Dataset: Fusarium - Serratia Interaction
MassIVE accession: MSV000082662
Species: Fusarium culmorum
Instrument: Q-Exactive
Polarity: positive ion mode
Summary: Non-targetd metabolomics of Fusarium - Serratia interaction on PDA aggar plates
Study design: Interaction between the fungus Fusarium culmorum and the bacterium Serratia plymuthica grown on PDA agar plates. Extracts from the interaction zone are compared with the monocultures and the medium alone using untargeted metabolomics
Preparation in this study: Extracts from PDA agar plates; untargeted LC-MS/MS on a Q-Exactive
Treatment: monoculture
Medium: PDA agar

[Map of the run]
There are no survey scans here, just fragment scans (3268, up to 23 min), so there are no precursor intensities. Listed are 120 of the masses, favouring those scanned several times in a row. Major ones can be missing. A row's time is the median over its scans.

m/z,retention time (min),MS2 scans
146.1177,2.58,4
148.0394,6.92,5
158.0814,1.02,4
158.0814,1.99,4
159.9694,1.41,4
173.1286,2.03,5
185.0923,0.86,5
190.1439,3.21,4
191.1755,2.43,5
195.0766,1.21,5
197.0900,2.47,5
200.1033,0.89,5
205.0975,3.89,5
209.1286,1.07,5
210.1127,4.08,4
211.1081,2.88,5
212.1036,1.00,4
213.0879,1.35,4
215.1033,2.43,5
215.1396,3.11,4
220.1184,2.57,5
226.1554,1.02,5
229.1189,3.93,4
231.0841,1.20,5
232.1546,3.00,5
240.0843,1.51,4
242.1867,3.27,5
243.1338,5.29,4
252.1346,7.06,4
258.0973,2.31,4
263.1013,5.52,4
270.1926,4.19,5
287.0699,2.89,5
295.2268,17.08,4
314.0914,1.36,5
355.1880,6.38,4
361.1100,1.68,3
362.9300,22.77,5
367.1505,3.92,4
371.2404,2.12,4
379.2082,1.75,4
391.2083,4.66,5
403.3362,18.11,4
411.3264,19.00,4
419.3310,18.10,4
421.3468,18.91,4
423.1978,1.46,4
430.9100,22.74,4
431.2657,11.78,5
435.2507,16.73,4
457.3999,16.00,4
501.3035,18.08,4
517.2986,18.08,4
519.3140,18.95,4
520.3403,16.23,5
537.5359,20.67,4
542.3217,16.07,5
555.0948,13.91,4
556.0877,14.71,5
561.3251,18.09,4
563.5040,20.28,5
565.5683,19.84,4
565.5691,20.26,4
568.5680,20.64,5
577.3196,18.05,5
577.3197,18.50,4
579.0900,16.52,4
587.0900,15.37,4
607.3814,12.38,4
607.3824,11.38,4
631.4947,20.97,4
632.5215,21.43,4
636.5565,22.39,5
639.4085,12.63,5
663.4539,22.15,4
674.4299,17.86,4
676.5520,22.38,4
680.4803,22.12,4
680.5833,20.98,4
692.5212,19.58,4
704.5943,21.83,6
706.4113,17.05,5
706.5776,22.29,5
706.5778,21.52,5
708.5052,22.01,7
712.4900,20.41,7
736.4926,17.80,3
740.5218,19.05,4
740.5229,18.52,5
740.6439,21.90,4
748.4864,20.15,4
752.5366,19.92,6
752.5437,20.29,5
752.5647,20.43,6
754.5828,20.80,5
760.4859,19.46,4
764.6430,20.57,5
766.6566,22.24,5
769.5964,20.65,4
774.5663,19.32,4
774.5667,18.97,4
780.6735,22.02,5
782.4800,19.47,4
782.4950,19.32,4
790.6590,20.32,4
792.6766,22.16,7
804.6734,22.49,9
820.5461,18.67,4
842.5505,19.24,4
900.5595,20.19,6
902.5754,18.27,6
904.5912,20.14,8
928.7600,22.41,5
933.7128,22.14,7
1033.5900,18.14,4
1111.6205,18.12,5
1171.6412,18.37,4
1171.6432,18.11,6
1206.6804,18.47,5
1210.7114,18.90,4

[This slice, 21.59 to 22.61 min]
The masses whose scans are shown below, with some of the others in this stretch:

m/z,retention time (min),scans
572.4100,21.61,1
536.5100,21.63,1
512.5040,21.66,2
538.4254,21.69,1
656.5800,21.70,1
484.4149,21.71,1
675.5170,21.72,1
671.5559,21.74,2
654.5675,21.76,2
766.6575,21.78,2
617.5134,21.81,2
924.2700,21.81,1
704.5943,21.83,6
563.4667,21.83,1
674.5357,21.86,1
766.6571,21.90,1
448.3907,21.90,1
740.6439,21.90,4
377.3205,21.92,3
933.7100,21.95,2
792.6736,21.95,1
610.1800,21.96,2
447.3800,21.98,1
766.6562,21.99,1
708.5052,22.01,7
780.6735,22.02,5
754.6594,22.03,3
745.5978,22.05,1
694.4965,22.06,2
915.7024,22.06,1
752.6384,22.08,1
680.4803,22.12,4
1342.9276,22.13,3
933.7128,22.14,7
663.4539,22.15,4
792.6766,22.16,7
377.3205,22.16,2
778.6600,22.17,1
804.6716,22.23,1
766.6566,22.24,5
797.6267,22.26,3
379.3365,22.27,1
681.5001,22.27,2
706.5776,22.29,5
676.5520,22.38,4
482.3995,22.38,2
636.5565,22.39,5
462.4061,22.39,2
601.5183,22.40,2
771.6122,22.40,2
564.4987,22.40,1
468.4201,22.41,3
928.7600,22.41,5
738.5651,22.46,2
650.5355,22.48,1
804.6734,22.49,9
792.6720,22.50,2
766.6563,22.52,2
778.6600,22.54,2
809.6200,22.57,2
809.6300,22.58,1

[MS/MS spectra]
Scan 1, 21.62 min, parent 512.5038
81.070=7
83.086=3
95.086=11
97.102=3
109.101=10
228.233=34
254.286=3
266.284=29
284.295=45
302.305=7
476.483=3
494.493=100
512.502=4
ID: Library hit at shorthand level: Cer 32:0;O2 | C32H65NO3 | [M+H]+. Only the total of carbons and double bonds is known.
Peak assignments:
95.086: C7H11+
97.102: C7H13+
109.101: C8H13+
228.233: C14H30NO+
254.286: C17H36N+
266.284: C18H36N+
284.295: C18H38NO+
302.305: C18H40NO2+
476.483: C32H62NO+ loss of 2 H2O
494.493: C32H64NO2+ loss of H2O
512.502: C32H66NO3+ (precursor)

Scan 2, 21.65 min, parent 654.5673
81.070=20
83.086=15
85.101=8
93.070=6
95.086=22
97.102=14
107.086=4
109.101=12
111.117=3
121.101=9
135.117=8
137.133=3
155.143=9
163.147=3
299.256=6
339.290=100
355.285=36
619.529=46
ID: Tentative composition C39H76NO6+.
Peak assignments:
81.070: C6H9+
83.086: C6H11+
85.101: C6H13+
93.070: C7H9+
95.086: C7H11+
97.102: C7H13+
109.101: C8H13+
121.101: C9H13+
135.117: C10H15+
155.143: C10H19O+
339.290: C21H39O3+
355.285: C21H39O4+
619.529: C39H71O5+ loss of H2O + NH3

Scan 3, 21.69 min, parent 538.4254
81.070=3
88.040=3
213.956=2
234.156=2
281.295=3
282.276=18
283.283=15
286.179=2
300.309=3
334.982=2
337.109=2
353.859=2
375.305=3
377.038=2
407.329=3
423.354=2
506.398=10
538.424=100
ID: Precursor loses CH4O to 506.398. Small ions: 88.040 C3H6NO2+, 81.070 C6H9+. No confident formula. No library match.

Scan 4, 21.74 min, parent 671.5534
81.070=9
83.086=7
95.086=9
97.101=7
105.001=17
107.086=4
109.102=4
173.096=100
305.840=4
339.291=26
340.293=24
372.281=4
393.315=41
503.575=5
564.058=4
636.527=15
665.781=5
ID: Small ions: 97.101 C7H13+, 95.086 C7H11+, 83.086 C6H11+, 81.070 C6H9+. No confident formula. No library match.

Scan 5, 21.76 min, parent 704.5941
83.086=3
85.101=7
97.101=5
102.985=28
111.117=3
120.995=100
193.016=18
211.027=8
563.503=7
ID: Small ions: 97.101 C7H13+, 85.101 C6H13+. No confident formula. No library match.

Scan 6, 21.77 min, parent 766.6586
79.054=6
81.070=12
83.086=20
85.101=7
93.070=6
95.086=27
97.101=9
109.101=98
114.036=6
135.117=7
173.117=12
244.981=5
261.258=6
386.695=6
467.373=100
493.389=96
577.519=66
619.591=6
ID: Tentative composition C46H88NO7+.
Peak assignments:
79.054: C6H7+
81.070: C6H9+
83.086: C6H11+
85.101: C6H13+
93.070: C7H9+
95.086: C7H11+
97.101: C7H13+
109.101: C8H13+
135.117: C10H15+
173.117: C9H17O3+
261.258: C19H33+
467.373: C28H51O5+
493.389: C30H53O5+
577.519: C37H69O4+ loss of C9H19NO3

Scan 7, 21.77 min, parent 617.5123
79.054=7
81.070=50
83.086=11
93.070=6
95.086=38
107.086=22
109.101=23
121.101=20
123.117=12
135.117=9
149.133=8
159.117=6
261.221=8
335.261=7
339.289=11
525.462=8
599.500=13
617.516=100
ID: Tentative composition C39H69O5+.
Peak assignments:
79.054: C6H7+
81.070: C6H9+
83.086: C6H11+
93.070: C7H9+
95.086: C7H11+
107.086: C8H11+
109.101: C8H13+
121.101: C9H13+
123.117: C9H15+
135.117: C10H15+
149.133: C11H17+
159.117: C12H15+
261.221: C18H29O+
339.289: C21H39O3+
617.516: C39H69O5+ (precursor)

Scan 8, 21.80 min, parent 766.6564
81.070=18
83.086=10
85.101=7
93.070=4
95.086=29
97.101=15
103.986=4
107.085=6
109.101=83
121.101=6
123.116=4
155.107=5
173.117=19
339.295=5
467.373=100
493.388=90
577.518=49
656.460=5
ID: Tentative composition C46H88NO7+.
Peak assignments:
81.070: C6H9+
83.086: C6H11+
85.101: C6H13+
93.070: C7H9+
95.086: C7H11+
97.101: C7H13+
107.085: C8H11+
109.101: C8H13+
121.101: C9H13+
123.116: C9H15+
155.107: C9H15O2+
173.117: C9H17O3+
467.373: C28H51O5+
493.388: C30H53O5+
577.518: C37H69O4+ loss of C9H19NO3

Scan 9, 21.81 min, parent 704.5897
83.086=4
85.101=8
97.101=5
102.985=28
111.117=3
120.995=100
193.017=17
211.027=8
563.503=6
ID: Small ions: 97.101 C7H13+, 85.101 C6H13+. No confident formula. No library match.

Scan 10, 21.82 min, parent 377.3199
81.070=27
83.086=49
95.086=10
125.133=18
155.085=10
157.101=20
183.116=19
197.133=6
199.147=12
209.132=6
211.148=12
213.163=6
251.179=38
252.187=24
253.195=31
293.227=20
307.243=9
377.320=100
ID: The ion is C28H41+. Class: Steroids and steroid derivatives.
Peak assignments:
81.070: C6H9+
83.086: C6H11+
95.086: C7H11+
125.133: C9H17+
155.085: C12H11+
157.101: C12H13+
183.116: C14H15+ loss of C14H26
197.133: C15H17+ loss of C13H24
199.147: C15H19+ loss of C13H22
209.132: C16H17+ loss of C12H24
211.148: C16H19+ loss of C12H22
213.163: C16H21+ loss of C12H20
251.179: C19H23+ loss of C9H18
252.187: C19H24+•
253.195: C19H25+ loss of C9H16
293.227: C22H29+ loss of C6H12
307.243: C23H31+ loss of C5H10
377.320: C28H41+ (precursor)
Chance of each structure:
0.10 CC(C)C(C)C=CC(C)C1CCC2C3=CC=C4C=CCCC4(C)C3=CCC21C as [M+H]+
0.03 1alpha-hydroxyvitamin D2, C=C1C(=CC=C2CCCC3(C)C2CCC3C(C)C=CC(C)C(C)C)CC(O)CC1O as [M+H-2H2O]+
0.87 none of these

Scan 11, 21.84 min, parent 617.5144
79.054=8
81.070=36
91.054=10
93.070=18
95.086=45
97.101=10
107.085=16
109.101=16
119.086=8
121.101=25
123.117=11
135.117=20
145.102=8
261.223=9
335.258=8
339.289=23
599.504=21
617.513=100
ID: Tentative composition C39H69O5+.
Peak assignments:
79.054: C6H7+
81.070: C6H9+
91.054: C7H7+
93.070: C7H9+
95.086: C7H11+
97.101: C7H13+
107.085: C8H11+
109.101: C8H13+
119.086: C9H11+
121.101: C9H13+
123.117: C9H15+
135.117: C10H15+
145.102: C11H13+
335.258: C21H35O3+
339.289: C21H39O3+
599.504: C39H67O4+ loss of H2O
617.513: C39H69O5+ (precursor)

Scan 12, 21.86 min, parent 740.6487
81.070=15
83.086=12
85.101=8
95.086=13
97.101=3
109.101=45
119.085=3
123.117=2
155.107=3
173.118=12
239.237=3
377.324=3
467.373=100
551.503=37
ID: Small ions: 173.118 C9H17O3+, 109.101 C8H13+, 95.086 C7H11+, 85.101 C6H13+, 83.086 C6H11+, 81.070 C6H9+. No confident formula. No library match.

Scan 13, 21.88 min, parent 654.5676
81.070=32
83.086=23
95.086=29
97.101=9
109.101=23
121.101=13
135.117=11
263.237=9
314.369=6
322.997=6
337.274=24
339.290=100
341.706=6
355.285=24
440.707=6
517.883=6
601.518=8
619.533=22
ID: Tentative composition C39H76NO6+.
Peak assignments:
81.070: C6H9+
83.086: C6H11+
95.086: C7H11+
97.101: C7H13+
109.101: C8H13+
121.101: C9H13+
135.117: C10H15+
263.237: C18H31O+
337.274: C21H37O3+
339.290: C21H39O3+
355.285: C21H39O4+
601.518: C39H69O4+ loss of 2 H2O + NH3
619.533: C39H71O5+ loss of H2O + NH3

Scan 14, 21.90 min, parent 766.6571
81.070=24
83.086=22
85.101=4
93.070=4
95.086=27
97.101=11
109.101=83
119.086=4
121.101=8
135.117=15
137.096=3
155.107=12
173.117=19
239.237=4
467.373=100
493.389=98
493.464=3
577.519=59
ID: Tentative composition C46H88NO7+.
Peak assignments:
81.070: C6H9+
83.086: C6H11+
85.101: C6H13+
95.086: C7H11+
97.101: C7H13+
109.101: C8H13+
119.086: C9H11+
121.101: C9H13+
135.117: C10H15+
155.107: C9H15O2+
173.117: C9H17O3+
467.373: C28H51O5+
493.389: C30H53O5+
577.519: C37H69O4+ loss of C9H19NO3

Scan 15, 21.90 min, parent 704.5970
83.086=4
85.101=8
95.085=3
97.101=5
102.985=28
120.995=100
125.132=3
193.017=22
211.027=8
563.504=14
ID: Small ions: 97.101 C7H13+, 85.101 C6H13+. No confident formula. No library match.

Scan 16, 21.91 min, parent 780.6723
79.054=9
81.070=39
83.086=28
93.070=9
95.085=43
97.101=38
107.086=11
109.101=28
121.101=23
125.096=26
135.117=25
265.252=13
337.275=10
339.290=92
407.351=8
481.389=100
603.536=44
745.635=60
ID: Likely formula C47H86O7 ([M+NH4]+, ion C47H90NO7+). Class: Glycerolipids.
Peak assignments:
79.054: C6H7+
81.070: C6H9+
83.086: C6H11+
93.070: C7H9+
95.085: C7H11+
97.101: C7H13+
107.086: C8H11+
109.101: C8H13+
121.101: C9H13+
125.096: C8H13O+
135.117: C10H15+
265.252: C18H33O+
337.275: C21H37O3+
339.290: C21H39O3+
407.351: C26H47O3+
481.389: C29H53O5+
603.536: C39H71O4+ loss of C8H19NO3
745.635: C47H85O6+ loss of H2O + NH3

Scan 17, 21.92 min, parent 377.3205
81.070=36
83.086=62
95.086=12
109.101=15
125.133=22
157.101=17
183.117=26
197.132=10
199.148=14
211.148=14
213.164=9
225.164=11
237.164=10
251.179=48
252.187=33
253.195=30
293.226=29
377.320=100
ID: The ion is C28H41+. Class: Steroids and steroid derivatives.
Peak assignments:
81.070: C6H9+
83.086: C6H11+
95.086: C7H11+
109.101: C8H13+
125.133: C9H17+
157.101: C12H13+
183.117: C14H15+ loss of C14H26
197.132: C15H17+ loss of C13H24
199.148: C15H19+ loss of C13H22
211.148: C16H19+ loss of C12H22
213.164: C16H21+ loss of C12H20
225.164: C17H21+ loss of C11H20
237.164: C18H21+ loss of C10H20
251.179: C19H23+ loss of C9H18
252.187: C19H24+•
253.195: C19H25+ loss of C9H16
293.226: C22H29+ loss of C6H12
377.320: C28H41+ (precursor)
Chance of each structure:
0.10 CC(C)C(C)C=CC(C)C1CCC2C3=CC=C4C=CCCC4(C)C3=CCC21C as [M+H]+
0.03 1alpha-hydroxyvitamin D2, C=C1C(=CC=C2CCCC3(C)C2CCC3C(C)C=CC(C)C(C)C)CC(O)CC1O as [M+H-2H2O]+
0.87 none of these

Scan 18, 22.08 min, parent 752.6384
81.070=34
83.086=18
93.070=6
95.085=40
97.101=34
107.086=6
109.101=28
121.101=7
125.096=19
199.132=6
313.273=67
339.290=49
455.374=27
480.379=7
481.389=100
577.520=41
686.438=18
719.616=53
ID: Formula candidates: C45H86NO7+ 0.53. Top candidate: [M+H]+ of C45H85NO7. Under C45H86NO7+: peaks explained: 577.520 C37H69O4+, 481.389 C29H53O5+, 455.374 C27H51O5+, 339.290 C21H39O3+, 313.273 C19H37O3+, 199.132 C11H19O3+, 125.096 C8H13O+, 121.101 C9H13+, 109.101 C8H13+, 107.086 C8H11+, 97.101 C7H13+, 95.085 C7H11+, 93.070 C7H9+, 83.086 C6H11+, 81.070 C6H9+. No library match.

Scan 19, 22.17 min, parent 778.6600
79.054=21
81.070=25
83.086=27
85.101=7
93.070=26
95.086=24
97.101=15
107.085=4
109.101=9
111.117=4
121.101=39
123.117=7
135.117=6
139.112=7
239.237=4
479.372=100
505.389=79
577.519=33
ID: Tentative composition C47H88NO7+.
Peak assignments:
79.054: C6H7+
81.070: C6H9+
83.086: C6H11+
85.101: C6H13+
93.070: C7H9+
95.086: C7H11+
97.101: C7H13+
107.085: C8H11+
109.101: C8H13+
111.117: C8H15+
121.101: C9H13+
123.117: C9H15+
135.117: C10H15+
139.112: C9H15O+
239.237: C16H31O+
479.372: C29H51O5+
505.389: C31H53O5+
577.519: C37H69O4+

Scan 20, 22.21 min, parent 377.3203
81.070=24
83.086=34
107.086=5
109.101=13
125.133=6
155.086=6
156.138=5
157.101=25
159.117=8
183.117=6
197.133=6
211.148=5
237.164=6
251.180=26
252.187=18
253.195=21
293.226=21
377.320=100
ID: The ion is C28H41+. Class: Steroids and steroid derivatives. May be an in-source fragment.
Peak assignments:
81.070: C6H9+
83.086: C6H11+
107.086: C8H11+
109.101: C8H13+
125.133: C9H17+
155.086: C12H11+
157.101: C12H13+
159.117: C12H15+
183.117: C14H15+ loss of C14H26
197.133: C15H17+ loss of C13H24
211.148: C16H19+ loss of C12H22
237.164: C18H21+ loss of C10H20
251.180: C19H23+ loss of C9H18
252.187: C19H24+•
253.195: C19H25+ loss of C9H16
293.226: C22H29+ loss of C6H12
377.320: C28H41+ (precursor)

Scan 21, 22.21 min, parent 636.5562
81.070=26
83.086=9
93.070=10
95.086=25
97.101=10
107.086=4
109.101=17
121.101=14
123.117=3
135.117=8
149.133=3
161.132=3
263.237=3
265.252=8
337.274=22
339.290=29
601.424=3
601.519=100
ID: The fragments point to diacylglycerol: DG 18:1_18:2, C39H70O5, [M+NH4]+.
Peak assignments:
81.070: C6H9+
83.086: C6H11+
93.070: C7H9+
95.086: C7H11+
97.101: C7H13+
109.101: C8H13+
121.101: C9H13+
135.117: C10H15+
265.252: C18H33O+
337.274: C21H37O3+
339.290: C21H39O3+
601.519: C39H69O4+ loss of H2O + NH3

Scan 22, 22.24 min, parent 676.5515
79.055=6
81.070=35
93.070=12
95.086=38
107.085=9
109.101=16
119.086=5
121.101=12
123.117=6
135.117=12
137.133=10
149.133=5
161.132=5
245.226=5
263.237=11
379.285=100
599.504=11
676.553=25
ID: Tentative composition C41H74NO6+.
Peak assignments:
79.055: C6H7+
81.070: C6H9+
93.070: C7H9+
95.086: C7H11+
107.085: C8H11+
109.101: C8H13+
119.086: C9H11+
121.101: C9H13+
123.117: C9H15+
135.117: C10H15+
137.133: C10H17+
149.133: C11H17+
161.132: C12H17+
245.226: C18H29+
263.237: C18H31O+
379.285: C23H39O4+
599.504: C39H67O4+ loss of C2H7NO2
676.553: C41H74NO6+ (precursor)

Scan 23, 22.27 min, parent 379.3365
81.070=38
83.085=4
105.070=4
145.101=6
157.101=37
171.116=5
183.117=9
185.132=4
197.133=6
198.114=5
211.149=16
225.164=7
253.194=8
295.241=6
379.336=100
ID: The ion is C28H43+. Class: Steroids and steroid derivatives.
Peak assignments:
81.070: C6H9+
83.085: C6H11+
105.070: C8H9+
145.101: C11H13+
157.101: C12H13+
171.116: C13H15+
183.117: C14H15+ loss of C14H28
197.133: C15H17+ loss of C13H26
211.149: C16H19+ loss of C12H24
225.164: C17H21+ loss of C11H22
295.241: C22H31+ loss of C6H12
379.336: C28H43+ (precursor)

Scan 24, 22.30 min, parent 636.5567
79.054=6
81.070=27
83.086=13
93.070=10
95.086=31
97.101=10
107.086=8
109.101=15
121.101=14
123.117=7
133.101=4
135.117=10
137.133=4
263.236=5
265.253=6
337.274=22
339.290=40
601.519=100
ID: DG 18:1_18:2, C39H70O5, [M+NH4]+; diacylglycerol by its class-specific fragments.
Peak assignments:
79.054: C6H7+
81.070: C6H9+
83.086: C6H11+
93.070: C7H9+
95.086: C7H11+
97.101: C7H13+
107.086: C8H11+
109.101: C8H13+
121.101: C9H13+
123.117: C9H15+
133.101: C10H13+
135.117: C10H15+
263.236: C18H31O+
265.253: C18H33O+
337.274: C21H37O3+
339.290: C21H39O3+
601.519: C39H69O4+ loss of H2O + NH3

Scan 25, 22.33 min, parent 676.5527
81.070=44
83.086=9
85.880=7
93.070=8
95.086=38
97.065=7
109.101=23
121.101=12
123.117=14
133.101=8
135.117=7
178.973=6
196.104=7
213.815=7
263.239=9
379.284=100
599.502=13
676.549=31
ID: Tentative composition C41H74NO6+.
Peak assignments:
81.070: C6H9+
83.086: C6H11+
93.070: C7H9+
95.086: C7H11+
97.065: C6H9O+
109.101: C8H13+
121.101: C9H13+
123.117: C9H15+
133.101: C10H13+
135.117: C10H15+
379.284: C23H39O4+
599.502: C39H67O4+ loss of C2H7NO2
676.549: C41H74NO6+ (precursor)

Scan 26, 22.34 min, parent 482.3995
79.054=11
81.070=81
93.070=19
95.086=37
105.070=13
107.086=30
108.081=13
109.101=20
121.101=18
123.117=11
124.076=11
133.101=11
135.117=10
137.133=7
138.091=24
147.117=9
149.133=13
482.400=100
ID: The ion is C32H52NO2+.
Peak assignments:
79.054: C6H7+
81.070: C6H9+
93.070: C7H9+
95.086: C7H11+
105.070: C8H9+
107.086: C8H11+
108.081: C7H10N+
109.101: C8H13+
121.101: C9H13+
123.117: C9H15+
124.076: C7H10NO+
133.101: C10H13+
135.117: C10H15+
137.133: C10H17+
138.091: C8H12NO+
147.117: C11H15+
149.133: C11H17+
482.400: C32H52NO2+ (precursor)

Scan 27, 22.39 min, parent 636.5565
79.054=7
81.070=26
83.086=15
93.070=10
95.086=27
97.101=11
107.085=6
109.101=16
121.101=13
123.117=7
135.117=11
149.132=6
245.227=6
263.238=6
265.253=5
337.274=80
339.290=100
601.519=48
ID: diacylglycerol; DG 18:1_18:2; C39H70O5; [M+NH4]+. Double-bond positions are not determined.
Peak assignments:
79.054: C6H7+
81.070: C6H9+
83.086: C6H11+
93.070: C7H9+
95.086: C7H11+
97.101: C7H13+
107.085: C8H11+
109.101: C8H13+
121.101: C9H13+
123.117: C9H15+
135.117: C10H15+
149.132: C11H17+
245.227: C18H29+
263.238: C18H31O+
265.253: C18H33O+
337.274: C21H37O3+
339.290: C21H39O3+
601.519: C39H69O4+ loss of H2O + NH3

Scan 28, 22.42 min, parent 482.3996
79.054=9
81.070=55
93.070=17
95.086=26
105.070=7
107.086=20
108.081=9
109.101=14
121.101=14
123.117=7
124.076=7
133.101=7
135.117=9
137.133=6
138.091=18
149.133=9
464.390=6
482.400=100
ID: Likely formula C32H51NO2 ([M+H]+, ion C32H52NO2+).
Peak assignments:
79.054: C6H7+
81.070: C6H9+
93.070: C7H9+
95.086: C7H11+
105.070: C8H9+
107.086: C8H11+
108.081: C7H10N+
109.101: C8H13+
121.101: C9H13+
123.117: C9H15+
124.076: C7H10NO+
133.101: C10H13+
135.117: C10H15+
137.133: C10H17+
138.091: C8H12NO+
149.133: C11H17+
464.390: C32H50NO+ loss of H2O
482.400: C32H52NO2+ (precursor)

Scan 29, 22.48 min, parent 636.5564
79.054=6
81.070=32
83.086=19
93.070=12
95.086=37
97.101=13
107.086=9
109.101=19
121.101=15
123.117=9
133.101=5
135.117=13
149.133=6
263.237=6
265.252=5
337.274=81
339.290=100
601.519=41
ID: The fragments point to diacylglycerol: DG 18:1_18:2, C39H70O5, [M+NH4]+. Double-bond positions are not determined.
Peak assignments:
79.054: C6H7+
81.070: C6H9+
83.086: C6H11+
93.070: C7H9+
95.086: C7H11+
97.101: C7H13+
107.086: C8H11+
109.101: C8H13+
121.101: C9H13+
123.117: C9H15+
133.101: C10H13+
135.117: C10H15+
149.133: C11H17+
263.237: C18H31O+
265.252: C18H33O+
337.274: C21H37O3+
339.290: C21H39O3+
601.519: C39H69O4+ loss of H2O + NH3

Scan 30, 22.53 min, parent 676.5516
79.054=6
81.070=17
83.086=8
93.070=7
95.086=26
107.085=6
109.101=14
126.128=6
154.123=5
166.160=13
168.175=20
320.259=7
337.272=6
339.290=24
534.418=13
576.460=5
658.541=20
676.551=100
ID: The ion is C41H74NO6+.
Peak assignments:
79.054: C6H7+
81.070: C6H9+
83.086: C6H11+
93.070: C7H9+
95.086: C7H11+
107.085: C8H11+
109.101: C8H13+
126.128: C8H16N+
154.123: C9H16NO+
166.160: C11H20N+
168.175: C11H22N+
320.259: C20H34NO2+
337.272: C21H37O3+
339.290: C21H39O3+
534.418: C32H56NO5+ loss of C9H18O
576.460: C35H62NO5+ loss of C6H12O
658.541: C41H72NO5+ loss of H2O
676.551: C41H74NO6+ (precursor)

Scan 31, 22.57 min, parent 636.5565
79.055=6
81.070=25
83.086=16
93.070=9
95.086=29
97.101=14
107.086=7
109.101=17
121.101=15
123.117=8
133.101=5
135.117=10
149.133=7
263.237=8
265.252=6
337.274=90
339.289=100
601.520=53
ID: Level 3: DG 18:1_18:2 | C39H70O5 | [M+NH4]+. Double-bond positions are not determined.
Peak assignments:
79.055: C6H7+
81.070: C6H9+
83.086: C6H11+
93.070: C7H9+
95.086: C7H11+
97.101: C7H13+
107.086: C8H11+
109.101: C8H13+
121.101: C9H13+
123.117: C9H15+
133.101: C10H13+
135.117: C10H15+
149.133: C11H17+
263.237: C18H31O+
265.252: C18H33O+
337.274: C21H37O3+
339.289: C21H39O3+
601.520: C39H69O4+ loss of H2O + NH3

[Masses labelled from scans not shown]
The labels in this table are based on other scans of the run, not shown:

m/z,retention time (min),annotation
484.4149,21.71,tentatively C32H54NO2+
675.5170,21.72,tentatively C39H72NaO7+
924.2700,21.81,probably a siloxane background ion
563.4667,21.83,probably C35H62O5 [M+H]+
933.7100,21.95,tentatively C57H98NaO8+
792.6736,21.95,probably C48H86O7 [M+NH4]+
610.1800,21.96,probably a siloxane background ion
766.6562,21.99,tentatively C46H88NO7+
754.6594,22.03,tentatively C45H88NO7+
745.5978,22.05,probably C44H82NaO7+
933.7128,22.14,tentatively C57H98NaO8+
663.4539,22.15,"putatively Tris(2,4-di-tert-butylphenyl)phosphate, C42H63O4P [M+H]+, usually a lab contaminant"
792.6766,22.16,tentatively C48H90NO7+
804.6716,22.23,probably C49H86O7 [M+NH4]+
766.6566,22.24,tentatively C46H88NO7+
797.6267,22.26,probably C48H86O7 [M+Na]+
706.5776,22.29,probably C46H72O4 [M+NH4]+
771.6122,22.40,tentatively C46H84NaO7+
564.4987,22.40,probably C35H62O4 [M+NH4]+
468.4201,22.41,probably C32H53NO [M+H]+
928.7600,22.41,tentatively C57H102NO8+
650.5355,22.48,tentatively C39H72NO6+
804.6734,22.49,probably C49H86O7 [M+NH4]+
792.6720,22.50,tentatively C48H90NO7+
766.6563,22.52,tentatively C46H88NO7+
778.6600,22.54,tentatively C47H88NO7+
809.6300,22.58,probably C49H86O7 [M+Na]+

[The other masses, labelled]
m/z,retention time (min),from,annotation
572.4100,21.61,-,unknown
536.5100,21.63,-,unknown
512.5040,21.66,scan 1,"putatively Cer 32:0;O2, C32H65NO3 [M+H]+"
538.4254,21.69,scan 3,unknown
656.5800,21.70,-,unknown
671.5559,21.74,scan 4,unknown
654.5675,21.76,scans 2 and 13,tentatively C39H76NO6+
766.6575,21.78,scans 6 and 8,tentatively C46H88NO7+
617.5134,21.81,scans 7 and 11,tentatively C39H69O5+
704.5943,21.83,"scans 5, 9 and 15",unknown
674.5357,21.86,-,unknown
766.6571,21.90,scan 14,tentatively C46H88NO7+
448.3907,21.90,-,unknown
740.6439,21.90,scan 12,unknown
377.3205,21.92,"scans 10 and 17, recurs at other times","C28H41+ (perhaps background, or a peak's tail)"
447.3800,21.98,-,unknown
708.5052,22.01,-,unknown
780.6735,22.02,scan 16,probably C47H86O7 [M+NH4]+
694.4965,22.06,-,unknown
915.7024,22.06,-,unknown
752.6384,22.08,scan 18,unknown
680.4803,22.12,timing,"probably [M+NH4]+ of the molecule that gives 663.4539 (putatively Tris(2,4-di-tert-butylphenyl)phosphate), usually a lab contaminant"
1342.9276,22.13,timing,"probably [2M+NH4]+ of the molecule that gives 663.4539 (putatively Tris(2,4-di-tert-butylphenyl)phosphate), usually a lab contaminant"
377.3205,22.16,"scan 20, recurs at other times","C28H41+ (perhaps background, or a peak's tail)"
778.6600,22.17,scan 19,tentatively C47H88NO7+
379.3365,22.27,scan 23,C28H43+
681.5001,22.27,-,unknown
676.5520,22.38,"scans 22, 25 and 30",tentatively C41H74NO6+
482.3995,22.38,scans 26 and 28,probably C32H51NO2 [M+H]+
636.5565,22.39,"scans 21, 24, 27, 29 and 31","DG 18:1_18:2, C39H70O5 [M+NH4]+"
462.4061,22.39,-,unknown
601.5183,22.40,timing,probably [M+H-H2O]+ of the molecule that gives 636.5565 (DG 18:1_18:2)
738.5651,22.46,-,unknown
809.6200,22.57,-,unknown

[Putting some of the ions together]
- At 22.15 min, 3 masses probably come from one molecule, putatively Tris(2,4-di-tert-butylphenyl)phosphate (C42H63O4P), usually a lab contaminant: 663.4539 [M+H]+, 680.4803 [M+NH4]+ and 1342.9276 [2M+NH4]+.
- At 22.39 min, 2 masses probably come from one molecule, DG 18:1_18:2 (C39H70O5): 636.5565 [M+NH4]+ and 601.5183 [M+H-H2O]+.